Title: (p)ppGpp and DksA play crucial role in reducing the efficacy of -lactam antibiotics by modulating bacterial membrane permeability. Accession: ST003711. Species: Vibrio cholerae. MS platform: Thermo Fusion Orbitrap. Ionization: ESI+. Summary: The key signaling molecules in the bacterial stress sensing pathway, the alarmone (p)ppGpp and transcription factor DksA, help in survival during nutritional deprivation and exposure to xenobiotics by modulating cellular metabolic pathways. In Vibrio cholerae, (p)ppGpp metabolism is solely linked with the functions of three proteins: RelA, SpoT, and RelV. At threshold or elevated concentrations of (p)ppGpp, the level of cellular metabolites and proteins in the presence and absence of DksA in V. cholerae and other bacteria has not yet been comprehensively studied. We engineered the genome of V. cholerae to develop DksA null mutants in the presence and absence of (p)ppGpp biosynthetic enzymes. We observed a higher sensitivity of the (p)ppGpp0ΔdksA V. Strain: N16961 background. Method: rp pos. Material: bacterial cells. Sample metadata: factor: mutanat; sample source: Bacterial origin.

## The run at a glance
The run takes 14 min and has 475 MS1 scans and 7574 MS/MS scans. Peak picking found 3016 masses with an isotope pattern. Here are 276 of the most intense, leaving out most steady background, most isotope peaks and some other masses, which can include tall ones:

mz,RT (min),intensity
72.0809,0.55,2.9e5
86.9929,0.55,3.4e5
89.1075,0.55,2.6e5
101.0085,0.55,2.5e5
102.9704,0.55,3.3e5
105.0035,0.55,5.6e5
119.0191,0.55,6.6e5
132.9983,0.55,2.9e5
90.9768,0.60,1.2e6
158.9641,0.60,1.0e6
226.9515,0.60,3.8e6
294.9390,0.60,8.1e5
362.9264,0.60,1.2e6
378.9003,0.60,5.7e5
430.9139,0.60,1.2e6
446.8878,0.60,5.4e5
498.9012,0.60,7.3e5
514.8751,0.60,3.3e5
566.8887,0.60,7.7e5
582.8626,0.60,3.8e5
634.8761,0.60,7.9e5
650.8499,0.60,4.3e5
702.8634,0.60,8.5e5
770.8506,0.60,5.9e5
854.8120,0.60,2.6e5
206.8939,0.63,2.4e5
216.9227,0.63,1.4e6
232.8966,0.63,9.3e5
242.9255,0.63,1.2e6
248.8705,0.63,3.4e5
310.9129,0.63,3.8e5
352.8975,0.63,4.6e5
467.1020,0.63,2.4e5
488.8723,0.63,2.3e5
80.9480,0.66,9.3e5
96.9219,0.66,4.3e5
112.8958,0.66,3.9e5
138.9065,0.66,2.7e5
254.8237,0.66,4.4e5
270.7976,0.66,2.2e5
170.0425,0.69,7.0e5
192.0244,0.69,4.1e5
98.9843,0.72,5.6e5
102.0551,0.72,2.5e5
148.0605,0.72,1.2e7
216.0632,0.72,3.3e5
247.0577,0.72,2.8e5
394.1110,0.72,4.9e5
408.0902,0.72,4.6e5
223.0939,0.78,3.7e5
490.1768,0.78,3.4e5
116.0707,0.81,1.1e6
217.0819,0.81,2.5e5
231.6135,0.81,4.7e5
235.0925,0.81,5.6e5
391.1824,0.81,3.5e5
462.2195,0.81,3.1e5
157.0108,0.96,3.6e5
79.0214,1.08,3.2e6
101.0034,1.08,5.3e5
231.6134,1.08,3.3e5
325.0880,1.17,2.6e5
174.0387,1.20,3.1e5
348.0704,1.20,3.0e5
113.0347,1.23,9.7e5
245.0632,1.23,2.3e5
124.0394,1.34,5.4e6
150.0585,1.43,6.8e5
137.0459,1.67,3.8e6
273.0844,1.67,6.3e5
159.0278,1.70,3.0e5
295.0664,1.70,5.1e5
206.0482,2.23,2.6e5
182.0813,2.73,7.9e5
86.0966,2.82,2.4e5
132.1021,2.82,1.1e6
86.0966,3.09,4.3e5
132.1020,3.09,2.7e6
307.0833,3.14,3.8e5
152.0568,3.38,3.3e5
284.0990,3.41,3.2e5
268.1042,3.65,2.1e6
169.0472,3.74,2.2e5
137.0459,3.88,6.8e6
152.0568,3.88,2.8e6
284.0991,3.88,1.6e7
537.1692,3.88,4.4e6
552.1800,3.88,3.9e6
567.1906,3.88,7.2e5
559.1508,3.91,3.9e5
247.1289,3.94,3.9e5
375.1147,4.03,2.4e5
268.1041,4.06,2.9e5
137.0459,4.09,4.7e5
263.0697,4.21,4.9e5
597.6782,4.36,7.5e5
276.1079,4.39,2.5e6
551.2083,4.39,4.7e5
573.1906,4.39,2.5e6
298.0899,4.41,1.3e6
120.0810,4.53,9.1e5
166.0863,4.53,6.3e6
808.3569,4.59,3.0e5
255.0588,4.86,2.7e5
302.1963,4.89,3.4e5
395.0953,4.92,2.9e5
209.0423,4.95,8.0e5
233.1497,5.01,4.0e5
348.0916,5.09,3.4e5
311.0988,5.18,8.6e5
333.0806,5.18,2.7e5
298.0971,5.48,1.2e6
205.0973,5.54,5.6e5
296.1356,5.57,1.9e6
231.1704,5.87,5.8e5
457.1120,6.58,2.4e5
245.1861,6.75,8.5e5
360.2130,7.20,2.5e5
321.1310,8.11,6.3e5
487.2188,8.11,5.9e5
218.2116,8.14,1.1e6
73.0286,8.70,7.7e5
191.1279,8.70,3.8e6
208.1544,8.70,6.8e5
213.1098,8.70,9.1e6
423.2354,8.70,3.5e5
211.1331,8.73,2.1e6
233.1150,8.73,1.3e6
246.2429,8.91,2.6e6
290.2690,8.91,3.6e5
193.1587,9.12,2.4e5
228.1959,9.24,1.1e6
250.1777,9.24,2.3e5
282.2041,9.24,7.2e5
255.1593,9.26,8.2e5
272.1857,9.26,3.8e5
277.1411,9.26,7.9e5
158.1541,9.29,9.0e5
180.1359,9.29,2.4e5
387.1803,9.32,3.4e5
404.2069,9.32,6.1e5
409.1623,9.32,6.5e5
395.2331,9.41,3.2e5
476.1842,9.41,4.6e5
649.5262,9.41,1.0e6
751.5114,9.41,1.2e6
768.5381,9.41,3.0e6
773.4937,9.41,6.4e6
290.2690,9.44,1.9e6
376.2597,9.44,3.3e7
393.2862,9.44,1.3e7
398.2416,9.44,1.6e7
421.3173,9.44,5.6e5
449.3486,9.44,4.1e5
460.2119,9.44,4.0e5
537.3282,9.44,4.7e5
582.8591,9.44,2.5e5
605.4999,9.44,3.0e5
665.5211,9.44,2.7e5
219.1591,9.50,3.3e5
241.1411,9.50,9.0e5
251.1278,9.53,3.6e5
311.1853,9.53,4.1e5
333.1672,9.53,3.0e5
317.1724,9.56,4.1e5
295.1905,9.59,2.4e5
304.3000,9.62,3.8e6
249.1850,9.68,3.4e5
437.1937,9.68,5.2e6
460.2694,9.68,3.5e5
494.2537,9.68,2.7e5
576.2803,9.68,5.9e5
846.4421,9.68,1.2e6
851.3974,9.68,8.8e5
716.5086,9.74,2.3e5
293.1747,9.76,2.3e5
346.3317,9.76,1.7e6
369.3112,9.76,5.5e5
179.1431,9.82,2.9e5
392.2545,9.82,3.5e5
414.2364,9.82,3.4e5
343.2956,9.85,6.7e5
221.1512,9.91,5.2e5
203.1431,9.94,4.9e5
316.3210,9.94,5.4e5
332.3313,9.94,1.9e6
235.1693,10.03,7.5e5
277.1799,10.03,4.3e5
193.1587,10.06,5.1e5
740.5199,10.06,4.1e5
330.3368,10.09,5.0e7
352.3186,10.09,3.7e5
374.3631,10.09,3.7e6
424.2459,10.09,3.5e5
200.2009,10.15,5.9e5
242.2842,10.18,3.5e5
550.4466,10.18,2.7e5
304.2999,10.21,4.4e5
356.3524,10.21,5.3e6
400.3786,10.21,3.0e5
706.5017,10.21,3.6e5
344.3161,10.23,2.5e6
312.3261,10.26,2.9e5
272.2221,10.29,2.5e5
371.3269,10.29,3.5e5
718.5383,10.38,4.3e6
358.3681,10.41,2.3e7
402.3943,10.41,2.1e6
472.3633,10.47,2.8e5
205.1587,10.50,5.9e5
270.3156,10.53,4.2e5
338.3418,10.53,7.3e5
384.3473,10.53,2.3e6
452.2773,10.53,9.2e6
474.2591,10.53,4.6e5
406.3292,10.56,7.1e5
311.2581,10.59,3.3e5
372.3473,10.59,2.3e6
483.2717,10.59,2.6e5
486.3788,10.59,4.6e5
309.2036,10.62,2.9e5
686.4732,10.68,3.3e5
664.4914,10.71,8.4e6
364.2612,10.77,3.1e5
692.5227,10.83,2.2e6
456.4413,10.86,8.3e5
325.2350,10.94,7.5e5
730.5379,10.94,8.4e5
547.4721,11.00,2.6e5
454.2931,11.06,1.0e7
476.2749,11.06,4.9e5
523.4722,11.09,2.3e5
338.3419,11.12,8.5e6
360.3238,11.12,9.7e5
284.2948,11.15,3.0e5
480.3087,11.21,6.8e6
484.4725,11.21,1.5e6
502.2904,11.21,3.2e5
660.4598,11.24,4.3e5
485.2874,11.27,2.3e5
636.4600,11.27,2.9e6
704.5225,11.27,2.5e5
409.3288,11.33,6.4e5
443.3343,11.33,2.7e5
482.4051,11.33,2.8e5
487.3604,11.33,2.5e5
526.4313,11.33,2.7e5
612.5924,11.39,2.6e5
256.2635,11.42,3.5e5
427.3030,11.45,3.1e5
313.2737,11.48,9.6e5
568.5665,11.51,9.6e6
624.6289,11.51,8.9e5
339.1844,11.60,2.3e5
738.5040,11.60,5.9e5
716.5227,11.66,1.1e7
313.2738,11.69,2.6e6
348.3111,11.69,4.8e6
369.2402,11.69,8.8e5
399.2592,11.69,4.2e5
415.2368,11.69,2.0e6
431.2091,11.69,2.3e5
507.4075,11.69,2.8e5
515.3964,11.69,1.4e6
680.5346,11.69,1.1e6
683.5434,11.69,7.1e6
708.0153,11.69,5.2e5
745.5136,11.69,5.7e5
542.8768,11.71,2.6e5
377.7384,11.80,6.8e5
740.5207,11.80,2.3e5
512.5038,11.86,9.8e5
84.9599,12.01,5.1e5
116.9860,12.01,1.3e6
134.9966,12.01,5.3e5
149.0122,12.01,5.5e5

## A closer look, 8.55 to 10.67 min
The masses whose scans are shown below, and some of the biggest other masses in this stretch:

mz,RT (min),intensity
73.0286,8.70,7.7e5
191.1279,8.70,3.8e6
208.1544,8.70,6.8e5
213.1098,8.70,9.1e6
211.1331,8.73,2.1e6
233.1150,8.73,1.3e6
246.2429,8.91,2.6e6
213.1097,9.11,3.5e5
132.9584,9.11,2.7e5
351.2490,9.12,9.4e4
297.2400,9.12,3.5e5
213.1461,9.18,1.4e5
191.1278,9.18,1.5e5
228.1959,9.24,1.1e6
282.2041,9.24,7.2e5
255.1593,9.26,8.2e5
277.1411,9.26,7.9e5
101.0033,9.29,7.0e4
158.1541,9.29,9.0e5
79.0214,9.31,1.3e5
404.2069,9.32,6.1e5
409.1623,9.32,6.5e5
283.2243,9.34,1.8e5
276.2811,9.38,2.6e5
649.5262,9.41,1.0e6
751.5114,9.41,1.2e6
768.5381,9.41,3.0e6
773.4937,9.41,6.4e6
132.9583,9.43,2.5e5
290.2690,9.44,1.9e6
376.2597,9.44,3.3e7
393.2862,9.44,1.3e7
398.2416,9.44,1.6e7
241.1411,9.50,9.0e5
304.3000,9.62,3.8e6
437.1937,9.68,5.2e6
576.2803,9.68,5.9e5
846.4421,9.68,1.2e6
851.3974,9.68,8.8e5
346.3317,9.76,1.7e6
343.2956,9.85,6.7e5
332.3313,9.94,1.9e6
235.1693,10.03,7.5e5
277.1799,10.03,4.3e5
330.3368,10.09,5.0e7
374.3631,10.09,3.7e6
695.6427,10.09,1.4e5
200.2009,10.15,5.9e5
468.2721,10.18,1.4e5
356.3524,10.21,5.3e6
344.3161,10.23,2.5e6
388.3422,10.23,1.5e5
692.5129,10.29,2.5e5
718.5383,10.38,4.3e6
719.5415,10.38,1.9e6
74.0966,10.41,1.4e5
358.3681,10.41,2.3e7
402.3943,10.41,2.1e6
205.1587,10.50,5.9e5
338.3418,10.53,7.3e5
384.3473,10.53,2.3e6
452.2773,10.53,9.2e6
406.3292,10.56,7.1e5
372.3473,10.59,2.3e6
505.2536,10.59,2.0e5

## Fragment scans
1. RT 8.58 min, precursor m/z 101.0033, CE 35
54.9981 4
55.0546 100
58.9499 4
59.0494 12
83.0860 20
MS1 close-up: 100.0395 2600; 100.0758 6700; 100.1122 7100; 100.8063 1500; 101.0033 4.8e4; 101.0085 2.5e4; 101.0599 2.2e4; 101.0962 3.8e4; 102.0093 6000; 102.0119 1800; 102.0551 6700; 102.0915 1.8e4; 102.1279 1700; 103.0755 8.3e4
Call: No confident formula. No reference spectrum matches. The spectrum may be mixed.

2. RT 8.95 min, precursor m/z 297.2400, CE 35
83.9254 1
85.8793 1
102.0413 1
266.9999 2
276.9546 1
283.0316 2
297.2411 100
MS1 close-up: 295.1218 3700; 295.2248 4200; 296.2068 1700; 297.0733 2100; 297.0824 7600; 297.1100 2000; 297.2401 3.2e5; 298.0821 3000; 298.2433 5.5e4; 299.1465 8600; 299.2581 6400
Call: Ion formula C16H34NaO3+; adduct and structure open. This ion alone may not settle the call.

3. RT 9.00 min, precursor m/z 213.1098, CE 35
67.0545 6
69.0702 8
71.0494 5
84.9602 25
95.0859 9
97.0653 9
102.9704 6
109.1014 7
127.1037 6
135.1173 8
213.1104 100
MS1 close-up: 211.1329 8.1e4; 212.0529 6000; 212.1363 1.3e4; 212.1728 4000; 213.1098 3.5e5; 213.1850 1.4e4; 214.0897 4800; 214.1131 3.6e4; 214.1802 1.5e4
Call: Ion formula C9H18NaO4+; adduct and structure open. This ion alone may not settle the call.

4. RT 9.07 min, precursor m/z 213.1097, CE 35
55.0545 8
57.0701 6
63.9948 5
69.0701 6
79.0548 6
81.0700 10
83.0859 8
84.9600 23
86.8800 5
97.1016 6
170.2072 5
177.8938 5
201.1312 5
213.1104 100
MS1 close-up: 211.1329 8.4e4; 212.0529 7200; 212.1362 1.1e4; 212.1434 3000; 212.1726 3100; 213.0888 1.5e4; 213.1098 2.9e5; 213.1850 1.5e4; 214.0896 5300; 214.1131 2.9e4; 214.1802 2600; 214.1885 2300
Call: Ion C9H18NaO4+, likely [M+Na]+ of C9H18O4; structure open. This ion alone may not settle the call. (p = 0.88).
Peak assignments:
55.0545: C4H7+ (loss of C5H11NaO4)
57.0701: C4H9+ (loss of C5H9NaO4)
69.0701: C5H9+ (loss of C4H9NaO4)
79.0548: C6H7+
81.0700: C6H9+
83.0859: C6H11+ (loss of C3H7NaO4)
97.1016: C7H13+ (loss of C2H5NaO4)
213.1104: C9H18NaO4+ (precursor)

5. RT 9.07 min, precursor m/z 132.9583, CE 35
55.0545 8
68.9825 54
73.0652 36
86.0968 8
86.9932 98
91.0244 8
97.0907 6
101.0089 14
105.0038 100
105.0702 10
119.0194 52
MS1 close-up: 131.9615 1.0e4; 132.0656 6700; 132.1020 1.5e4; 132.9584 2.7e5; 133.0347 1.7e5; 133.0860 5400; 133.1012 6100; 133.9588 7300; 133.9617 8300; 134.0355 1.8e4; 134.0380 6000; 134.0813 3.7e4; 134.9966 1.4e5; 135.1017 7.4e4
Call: No confident formula. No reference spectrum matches.

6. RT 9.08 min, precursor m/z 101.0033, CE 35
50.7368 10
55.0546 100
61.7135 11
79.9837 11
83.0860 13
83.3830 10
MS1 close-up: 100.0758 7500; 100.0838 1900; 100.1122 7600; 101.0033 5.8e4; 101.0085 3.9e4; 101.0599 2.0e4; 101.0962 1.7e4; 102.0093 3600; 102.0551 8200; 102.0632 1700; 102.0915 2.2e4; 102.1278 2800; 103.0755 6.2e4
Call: Ion formula C2H6NaOS+; adduct and structure open. This ion alone may not settle the call. Much of the strong signal is not assigned to this ion. The spectrum may be mixed.

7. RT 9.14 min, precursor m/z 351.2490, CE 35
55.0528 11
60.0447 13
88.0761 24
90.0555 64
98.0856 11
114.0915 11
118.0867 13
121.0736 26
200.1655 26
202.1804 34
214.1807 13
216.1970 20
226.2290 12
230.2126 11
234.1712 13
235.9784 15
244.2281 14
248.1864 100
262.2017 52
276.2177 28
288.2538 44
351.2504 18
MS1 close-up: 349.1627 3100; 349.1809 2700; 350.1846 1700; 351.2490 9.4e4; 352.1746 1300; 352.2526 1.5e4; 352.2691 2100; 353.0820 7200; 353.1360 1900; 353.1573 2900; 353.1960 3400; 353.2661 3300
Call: Ion formula probably C16H35N2O6+. (p = 0.73).
Peak assignments:
60.0447: C2H6NO+
88.0761: C4H10NO+
90.0555: C3H8NO2+
114.0915: C6H12NO+
118.0867: C5H12NO2+
200.1655: C11H22NO2+ (loss of C5H13NO4)
202.1804: C11H24NO2+ (loss of C5H11NO4)
214.1807: C12H24NO2+ (loss of C4H11NO4)
216.1970: C12H26NO2+ (loss of C4H9NO4)
230.2126: C13H28NO2+ (loss of C3H7NO4)
234.1712: C11H24NO4+ (loss of C5H11NO2)
244.2281: C14H30NO2+ (loss of C2H5NO4)
248.1864: C12H26NO4+ (loss of C4H9NO2)
262.2017: C13H28NO4+ (loss of C3H7NO2)
276.2177: C14H30NO4+ (loss of C2H5NO2)
351.2504: C16H35N2O6+ (precursor)

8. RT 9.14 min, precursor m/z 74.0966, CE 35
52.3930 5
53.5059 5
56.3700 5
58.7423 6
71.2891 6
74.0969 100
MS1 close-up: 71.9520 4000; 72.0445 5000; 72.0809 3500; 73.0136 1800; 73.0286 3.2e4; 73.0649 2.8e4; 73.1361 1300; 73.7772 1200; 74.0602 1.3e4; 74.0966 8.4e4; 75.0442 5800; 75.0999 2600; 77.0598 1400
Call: Ion formula probably C4H12N+. This scan alone may not settle the call.

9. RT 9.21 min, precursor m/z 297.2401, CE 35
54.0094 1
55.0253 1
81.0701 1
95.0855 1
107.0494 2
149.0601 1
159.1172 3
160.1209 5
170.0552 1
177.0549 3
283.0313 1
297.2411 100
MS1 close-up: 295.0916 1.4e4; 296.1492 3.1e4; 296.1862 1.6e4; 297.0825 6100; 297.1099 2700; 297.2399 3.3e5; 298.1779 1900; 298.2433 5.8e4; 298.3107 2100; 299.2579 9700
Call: Ion formula C16H34NaO3+; adduct and structure open. This ion alone may not settle the call.

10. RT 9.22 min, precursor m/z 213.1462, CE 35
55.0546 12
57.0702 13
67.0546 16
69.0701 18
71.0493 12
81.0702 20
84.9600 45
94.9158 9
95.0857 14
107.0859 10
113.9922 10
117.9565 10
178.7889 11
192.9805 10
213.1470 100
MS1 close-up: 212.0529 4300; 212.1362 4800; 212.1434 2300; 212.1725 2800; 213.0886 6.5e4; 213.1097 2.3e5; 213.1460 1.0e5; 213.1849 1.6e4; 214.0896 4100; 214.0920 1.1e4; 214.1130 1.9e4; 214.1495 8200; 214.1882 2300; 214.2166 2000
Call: Small ions: 57.0702 C4H9+. No confident formula. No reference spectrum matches. The spectrum may be mixed.

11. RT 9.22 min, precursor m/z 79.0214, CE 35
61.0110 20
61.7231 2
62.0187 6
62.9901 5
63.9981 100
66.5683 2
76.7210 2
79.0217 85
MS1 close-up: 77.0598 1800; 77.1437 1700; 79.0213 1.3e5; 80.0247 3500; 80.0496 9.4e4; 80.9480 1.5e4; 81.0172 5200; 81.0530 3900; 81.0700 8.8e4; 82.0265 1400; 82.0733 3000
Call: [M+H]+ of C2H6OS: Dimethyl sulfoxide, C[S+](C)[O-]. (p = 0.90).
Peak assignments:
61.0110: C2H5S+ (loss of H2O)
62.9901: CH3OS+ (loss of CH4)
79.0217: C2H7OS+ (precursor)
Possible structures for C2H6OS [M+H]+ (probability):
Dimethyl sulfoxide, C[S+](C)[O-], p=90%
none of these, p=10%

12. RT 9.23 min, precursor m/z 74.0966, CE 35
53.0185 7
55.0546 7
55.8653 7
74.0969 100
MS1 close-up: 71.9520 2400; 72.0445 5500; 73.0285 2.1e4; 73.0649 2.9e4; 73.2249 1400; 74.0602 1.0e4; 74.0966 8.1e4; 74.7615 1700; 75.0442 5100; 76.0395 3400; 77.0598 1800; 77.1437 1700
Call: Ion formula probably C4H12N+. This scan alone may not settle the call.

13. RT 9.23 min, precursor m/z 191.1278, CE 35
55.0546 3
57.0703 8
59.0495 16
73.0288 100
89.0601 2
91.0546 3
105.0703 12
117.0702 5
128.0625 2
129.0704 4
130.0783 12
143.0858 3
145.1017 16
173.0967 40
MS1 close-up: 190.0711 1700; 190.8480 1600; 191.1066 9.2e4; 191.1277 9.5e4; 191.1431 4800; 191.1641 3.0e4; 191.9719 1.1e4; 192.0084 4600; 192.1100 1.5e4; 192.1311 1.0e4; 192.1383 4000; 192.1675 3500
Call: Ion formula probably C9H19O4+. This spectrum alone may not be enough to confirm it. (p = 0.84) The spectrum may be mixed.
Peak assignments:
57.0703: C4H9+ (loss of C5H10O4)
59.0495: C3H7O+ (loss of C6H12O3)
73.0288: C3H5O2+ (loss of C6H14O2)
105.0703: C8H9+
Possible structures for C9H18O4 [M+H]+ (probability):
2-(2-butoxyethoxy)ethyl formate, CCCCOCCOCCOC=O, p=19%
none of these, p=81%

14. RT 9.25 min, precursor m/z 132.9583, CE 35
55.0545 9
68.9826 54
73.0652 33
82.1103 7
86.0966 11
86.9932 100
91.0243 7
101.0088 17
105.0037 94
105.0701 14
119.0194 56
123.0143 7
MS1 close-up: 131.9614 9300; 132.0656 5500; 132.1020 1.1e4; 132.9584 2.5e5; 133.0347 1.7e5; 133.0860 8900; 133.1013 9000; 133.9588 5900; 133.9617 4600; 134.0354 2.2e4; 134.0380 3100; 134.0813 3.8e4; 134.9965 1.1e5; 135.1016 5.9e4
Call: No confident formula. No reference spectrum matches.

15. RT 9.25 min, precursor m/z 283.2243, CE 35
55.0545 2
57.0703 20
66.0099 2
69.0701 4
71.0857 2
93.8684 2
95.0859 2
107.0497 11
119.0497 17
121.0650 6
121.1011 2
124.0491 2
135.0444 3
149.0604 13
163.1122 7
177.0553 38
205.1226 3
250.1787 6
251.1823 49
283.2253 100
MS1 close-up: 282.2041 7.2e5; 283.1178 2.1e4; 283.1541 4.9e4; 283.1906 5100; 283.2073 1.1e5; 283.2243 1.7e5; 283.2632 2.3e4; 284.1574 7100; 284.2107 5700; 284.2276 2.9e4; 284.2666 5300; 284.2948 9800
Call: Ion formula C15H32NaO3+; adduct and structure open. This ion alone may not settle the call. The spectrum may be mixed.

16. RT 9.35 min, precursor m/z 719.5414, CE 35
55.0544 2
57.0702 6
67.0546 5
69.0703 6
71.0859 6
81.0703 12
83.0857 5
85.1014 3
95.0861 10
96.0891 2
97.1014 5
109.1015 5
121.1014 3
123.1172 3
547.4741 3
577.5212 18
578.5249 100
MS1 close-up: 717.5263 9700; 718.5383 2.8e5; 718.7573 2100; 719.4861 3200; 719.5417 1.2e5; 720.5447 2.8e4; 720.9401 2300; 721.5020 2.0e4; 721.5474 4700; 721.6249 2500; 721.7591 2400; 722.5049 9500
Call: Ion formula C39H77NO8P+; adduct and structure open. The selected precursor is its M+1 isotope peak.

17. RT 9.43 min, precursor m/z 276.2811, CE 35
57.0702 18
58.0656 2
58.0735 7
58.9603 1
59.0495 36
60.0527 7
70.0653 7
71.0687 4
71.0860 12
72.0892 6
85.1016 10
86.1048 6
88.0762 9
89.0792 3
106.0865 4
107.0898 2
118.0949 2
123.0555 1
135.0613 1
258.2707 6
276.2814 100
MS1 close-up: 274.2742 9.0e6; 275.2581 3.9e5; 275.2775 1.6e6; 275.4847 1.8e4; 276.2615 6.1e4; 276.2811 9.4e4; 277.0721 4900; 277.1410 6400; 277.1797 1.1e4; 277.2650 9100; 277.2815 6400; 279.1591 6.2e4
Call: Mass differences fit H2O to 258.2707. Small ions: 71.0860 C5H11+, 70.0653 C4H8N+, 59.0495 C3H7O+, 57.0702 C4H9+. No confident formula. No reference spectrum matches.

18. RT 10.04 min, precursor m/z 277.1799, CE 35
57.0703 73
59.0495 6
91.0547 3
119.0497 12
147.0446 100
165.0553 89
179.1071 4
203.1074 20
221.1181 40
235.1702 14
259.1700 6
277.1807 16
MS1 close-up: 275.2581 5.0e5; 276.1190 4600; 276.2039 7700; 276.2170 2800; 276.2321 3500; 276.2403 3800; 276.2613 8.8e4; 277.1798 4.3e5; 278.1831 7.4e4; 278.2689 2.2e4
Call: [M+H]+ of C17H24O3, probably 3,5-Di-tert-butyl-4-hydroxycinnamic acid, (E)-, CC(C)(C)c1cc(C=CC(=O)O)cc(C(C)(C)C)c1O. (p = 0.71). Likely class: Cinnamic acids and derivatives.
Peak assignments:
57.0703: C4H9+
59.0495: C3H7O+
119.0497: C8H7O+ (loss of C9H18O2)
147.0446: C9H7O2+ coumaroyl acylium
165.0553: C9H9O3+ (loss of C8H16)
203.1074: C13H15O2+ (loss of C4H10O)
221.1181: C13H17O3+ (loss of C4H8)
235.1702: C15H23O2+ (loss of C2H2O)
259.1700: C17H23O2+ (loss of H2O)
277.1807: C17H25O3+ (precursor)
Possible structures for C17H24O3 [M+H]+ (probability):
3,5-Di-tert-butyl-4-hydroxycinnamic acid, (E)-, CC(C)(C)c1cc(C=CC(=O)O)cc(C(C)(C)C)c1O, p=71%
6,8-ditert-butyl-2-hydroxy-2,3-dihydrochromen-4-one, CC(C)(C)c1cc2c(c(C(C)(C)C)c1)OC(O)CC2=O, p=4%
none of these, p=25%

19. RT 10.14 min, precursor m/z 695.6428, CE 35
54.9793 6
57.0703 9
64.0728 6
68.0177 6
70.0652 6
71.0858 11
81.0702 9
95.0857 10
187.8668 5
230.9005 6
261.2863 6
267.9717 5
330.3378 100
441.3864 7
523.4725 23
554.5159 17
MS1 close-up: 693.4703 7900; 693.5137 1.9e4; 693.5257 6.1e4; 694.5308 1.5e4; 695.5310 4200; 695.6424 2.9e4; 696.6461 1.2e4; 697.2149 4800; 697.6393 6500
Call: Small ions: 95.0857 C7H11+, 81.0702 C6H9+, 71.0858 C5H11+, 70.0652 C4H8N+, 57.0703 C4H9+. Tentative formulas, best first: C46H83N2O2+, score 0.10. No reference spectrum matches.

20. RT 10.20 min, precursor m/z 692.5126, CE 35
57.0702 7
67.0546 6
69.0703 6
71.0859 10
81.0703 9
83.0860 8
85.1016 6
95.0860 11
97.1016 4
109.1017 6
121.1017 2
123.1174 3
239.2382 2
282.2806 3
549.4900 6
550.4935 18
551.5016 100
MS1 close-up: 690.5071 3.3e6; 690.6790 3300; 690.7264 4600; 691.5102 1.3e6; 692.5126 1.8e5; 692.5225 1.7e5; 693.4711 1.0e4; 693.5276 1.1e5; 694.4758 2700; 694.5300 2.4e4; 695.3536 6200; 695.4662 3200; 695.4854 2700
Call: Small ions: 109.1017 C8H13+, 95.0860 C7H11+, 85.1016 C6H13+, 83.0860 C6H11+, 81.0703 C6H9+, 71.0859 C5H11+, 69.0703 C5H9+, 67.0546 C5H7+, 57.0702 C4H9+. No confident formula. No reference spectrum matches.

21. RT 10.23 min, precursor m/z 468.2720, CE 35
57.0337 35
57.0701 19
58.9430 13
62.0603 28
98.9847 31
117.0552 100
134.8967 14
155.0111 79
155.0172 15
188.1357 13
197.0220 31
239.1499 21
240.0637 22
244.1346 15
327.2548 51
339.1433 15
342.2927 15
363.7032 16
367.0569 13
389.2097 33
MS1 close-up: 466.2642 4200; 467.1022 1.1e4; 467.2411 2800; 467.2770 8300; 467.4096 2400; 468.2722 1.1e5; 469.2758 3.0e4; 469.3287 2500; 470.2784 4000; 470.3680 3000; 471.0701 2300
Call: Tentatively the lipid PE 16:0 (C21H42NO8P, [M+H]+). (p = 0.58).
Peak assignments:
57.0337: C3H5O+
57.0701: C4H9+
62.0603: C2H8NO+
98.9847: H4O4P+
117.0552: C5H9O3+
155.0111: C3H8O5P+
197.0220: C5H10O6P+
240.0637: C7H15NO6P+
244.1346: C15H18NO2+
327.2548: C19H35O4+ (loss of C2H8NO4P)
389.2097: C19H34O6P+

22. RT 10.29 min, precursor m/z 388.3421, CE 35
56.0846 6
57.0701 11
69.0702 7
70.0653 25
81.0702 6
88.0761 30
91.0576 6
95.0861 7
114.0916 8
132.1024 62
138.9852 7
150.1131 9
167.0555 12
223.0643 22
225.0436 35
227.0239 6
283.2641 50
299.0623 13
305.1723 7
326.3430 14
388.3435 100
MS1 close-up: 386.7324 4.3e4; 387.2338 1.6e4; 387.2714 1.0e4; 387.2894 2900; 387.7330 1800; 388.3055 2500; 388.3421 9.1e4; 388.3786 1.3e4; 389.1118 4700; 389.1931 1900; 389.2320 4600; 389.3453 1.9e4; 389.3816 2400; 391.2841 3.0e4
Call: [M+H]+ of C22H45NO4; a weak lead is 2-[bis(2-hydroxyethyl)amino]ethyl hexadecanoate, CCCCCCCCCCCCCCCC(=O)OCCN(CCO)CCO or something close to it. (p = 0.60). Likely class: Fatty Acyls.
Peak assignments:
57.0701: C4H9+
69.0702: C5H9+
70.0653: C4H8N+
81.0702: C6H9+
88.0761: C4H10NO+
95.0861: C7H11+
114.0916: C6H12NO+
132.1024: C6H14NO2+
150.1131: C6H16NO3+
283.2641: C18H35O2+ (loss of C4H11NO2)
326.3430: C21H44NO+ (loss of CH2O3)
388.3435: C22H46NO4+ (precursor)

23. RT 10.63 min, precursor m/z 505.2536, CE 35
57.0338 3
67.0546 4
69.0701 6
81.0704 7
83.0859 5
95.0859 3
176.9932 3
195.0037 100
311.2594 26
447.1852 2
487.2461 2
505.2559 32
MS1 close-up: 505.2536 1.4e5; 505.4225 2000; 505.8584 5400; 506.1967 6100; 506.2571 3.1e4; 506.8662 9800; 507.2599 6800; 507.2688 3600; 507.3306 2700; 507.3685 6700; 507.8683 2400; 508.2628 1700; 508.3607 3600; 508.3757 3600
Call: Ion C22H43NaO9P+, likely [M+Na]+ of C22H43O9P; structure open. (p = 0.98).
Peak assignments:
69.0701: C5H9+
81.0704: C6H9+
83.0859: C6H11+
195.0037: C3H9NaO6P+
311.2594: C19H35O3+ (loss of C3H8NaO6P)
505.2559: C22H43NaO9P+ (precursor)

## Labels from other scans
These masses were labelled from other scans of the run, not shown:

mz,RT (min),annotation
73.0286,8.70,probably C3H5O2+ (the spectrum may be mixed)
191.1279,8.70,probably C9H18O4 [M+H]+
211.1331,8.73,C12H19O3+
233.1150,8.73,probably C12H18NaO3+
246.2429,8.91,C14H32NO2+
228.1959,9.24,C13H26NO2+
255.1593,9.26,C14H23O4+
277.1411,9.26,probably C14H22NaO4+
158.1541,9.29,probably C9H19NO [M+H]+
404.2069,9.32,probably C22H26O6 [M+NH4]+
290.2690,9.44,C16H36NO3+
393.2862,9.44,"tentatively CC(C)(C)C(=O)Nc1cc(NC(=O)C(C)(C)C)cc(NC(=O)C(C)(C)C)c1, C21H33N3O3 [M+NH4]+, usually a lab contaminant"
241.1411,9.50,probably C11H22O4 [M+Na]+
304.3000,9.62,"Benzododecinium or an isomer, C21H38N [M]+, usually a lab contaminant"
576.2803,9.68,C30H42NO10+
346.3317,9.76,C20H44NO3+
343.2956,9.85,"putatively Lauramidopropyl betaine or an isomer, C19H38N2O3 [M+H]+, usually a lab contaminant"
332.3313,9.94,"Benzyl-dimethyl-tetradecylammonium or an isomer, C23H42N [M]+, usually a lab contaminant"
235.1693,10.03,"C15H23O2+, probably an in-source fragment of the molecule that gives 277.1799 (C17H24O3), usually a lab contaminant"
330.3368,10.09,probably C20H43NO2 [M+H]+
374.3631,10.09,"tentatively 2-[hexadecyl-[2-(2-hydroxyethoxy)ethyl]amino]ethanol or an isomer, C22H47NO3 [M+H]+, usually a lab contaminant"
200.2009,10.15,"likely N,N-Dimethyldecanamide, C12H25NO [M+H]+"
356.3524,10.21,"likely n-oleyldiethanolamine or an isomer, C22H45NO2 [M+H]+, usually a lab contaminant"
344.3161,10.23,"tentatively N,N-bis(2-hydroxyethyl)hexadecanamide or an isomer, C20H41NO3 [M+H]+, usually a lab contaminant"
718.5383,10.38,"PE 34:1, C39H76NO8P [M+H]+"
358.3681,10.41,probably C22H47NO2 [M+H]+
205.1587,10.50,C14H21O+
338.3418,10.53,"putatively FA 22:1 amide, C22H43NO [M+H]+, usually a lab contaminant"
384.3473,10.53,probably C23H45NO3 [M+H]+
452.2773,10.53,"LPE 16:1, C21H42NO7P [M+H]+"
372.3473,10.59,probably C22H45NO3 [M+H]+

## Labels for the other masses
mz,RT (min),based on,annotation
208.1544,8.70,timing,probably [M+NH4]+ of the molecule that gives 191.1279 (C9H18O4)
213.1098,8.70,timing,probably [M+Na]+ of the molecule that gives 191.1279 (C9H18O4)
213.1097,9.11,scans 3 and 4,probably C9H18O4 [M+Na]+
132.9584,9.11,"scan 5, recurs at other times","unassigned (perhaps background, or a peak's tail)"
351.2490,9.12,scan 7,tentatively C16H35N2O6+
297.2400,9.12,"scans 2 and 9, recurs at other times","probably C16H34NaO3+ (perhaps background, or a peak's tail)"
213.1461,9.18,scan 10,unassigned
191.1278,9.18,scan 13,tentatively C9H19O4+ (the spectrum may be mixed)
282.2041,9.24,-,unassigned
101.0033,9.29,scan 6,probably C2H6NaOS+ (the spectrum may be mixed)
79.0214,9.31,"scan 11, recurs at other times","Dimethyl sulfoxide, C2H6OS [M+H]+, usually a lab contaminant (perhaps background, or a peak's tail)"
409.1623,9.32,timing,probably [M+Na]+ of the molecule that gives 404.2069 (C22H26O6)
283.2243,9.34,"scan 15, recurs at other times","probably C15H32NaO3+ (the spectrum may be mixed) (perhaps background, or a peak's tail)"
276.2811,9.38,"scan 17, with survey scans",probably an isotope peak of 274.2742
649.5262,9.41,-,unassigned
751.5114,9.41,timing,"probably [2M+H]+ of the molecule that gives 393.2862 (C21H33N3O3), usually a lab contaminant"
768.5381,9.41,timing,"probably [2M+NH4]+ of the molecule that gives 393.2862 (C21H33N3O3), usually a lab contaminant"
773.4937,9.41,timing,"probably [2M+Na]+ of the molecule that gives 393.2862 (C21H33N3O3), usually a lab contaminant"
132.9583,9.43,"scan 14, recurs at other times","unassigned (perhaps background, or a peak's tail)"
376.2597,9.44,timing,"probably [M+H]+ of the molecule that gives 393.2862 (C21H33N3O3), usually a lab contaminant"
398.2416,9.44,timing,"probably [M+Na]+ of the molecule that gives 393.2862 (C21H33N3O3), usually a lab contaminant"
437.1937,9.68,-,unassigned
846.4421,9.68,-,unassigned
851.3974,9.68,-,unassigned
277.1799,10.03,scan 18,"likely 3,5-Di-tert-butyl-4-hydroxycinnamic acid, (E)-, C17H24O3 [M+H]+, usually a lab contaminant"
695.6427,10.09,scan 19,unassigned
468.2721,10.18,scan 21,"tentatively PE 16:0, C21H42NO8P [M+H]+"
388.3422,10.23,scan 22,"tentatively 2-[bis(2-hydroxyethyl)amino]ethyl hexadecanoate or an isomer, C22H45NO4 [M+H]+, usually a lab contaminant"
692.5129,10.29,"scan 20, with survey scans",probably an isotope peak of 690.5071
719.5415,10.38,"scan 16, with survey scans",probably an isotope peak of 718.5383
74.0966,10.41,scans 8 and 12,tentatively C4H12N+
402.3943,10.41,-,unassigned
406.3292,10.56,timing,probably [M+Na]+ of the molecule that gives 384.3473 (C23H45NO3)
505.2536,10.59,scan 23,probably C22H43O9P [M+Na]+

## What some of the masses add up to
- At 8.70 min, 3 masses probably come from one molecule, C9H18O4: 191.1279 [M+H]+, 213.1098 [M+Na]+ and 208.1544 [M+NH4]+.
- At 9.32 min, 2 masses probably come from one molecule, C22H26O6: 404.2069 [M+NH4]+ and 409.1623 [M+Na]+.
- At 9.44 min, 6 masses probably come from one molecule, tentatively CC(C)(C)C(=O)Nc1cc(NC(=O)C(C)(C)C)cc(NC(=O)C(C)(C)C)c1 (C21H33N3O3), usually a lab contaminant: 393.2862 [M+NH4]+, 376.2597 [M+H]+, 398.2416 [M+Na]+, 751.5114 [2M+H]+, 773.4937 [2M+Na]+ and 768.5381 [2M+NH4]+.
- At 10.03 min, 2 masses probably come from one molecule, likely 3,5-Di-tert-butyl-4-hydroxycinnamic acid, (E)- (C17H24O3), usually a lab contaminant: 277.1799 [M+H]+ and 235.1693 fragment.
- At 10.53 min, 2 masses probably come from one molecule, C23H45NO3: 384.3473 [M+H]+ and 406.3292 [M+Na]+.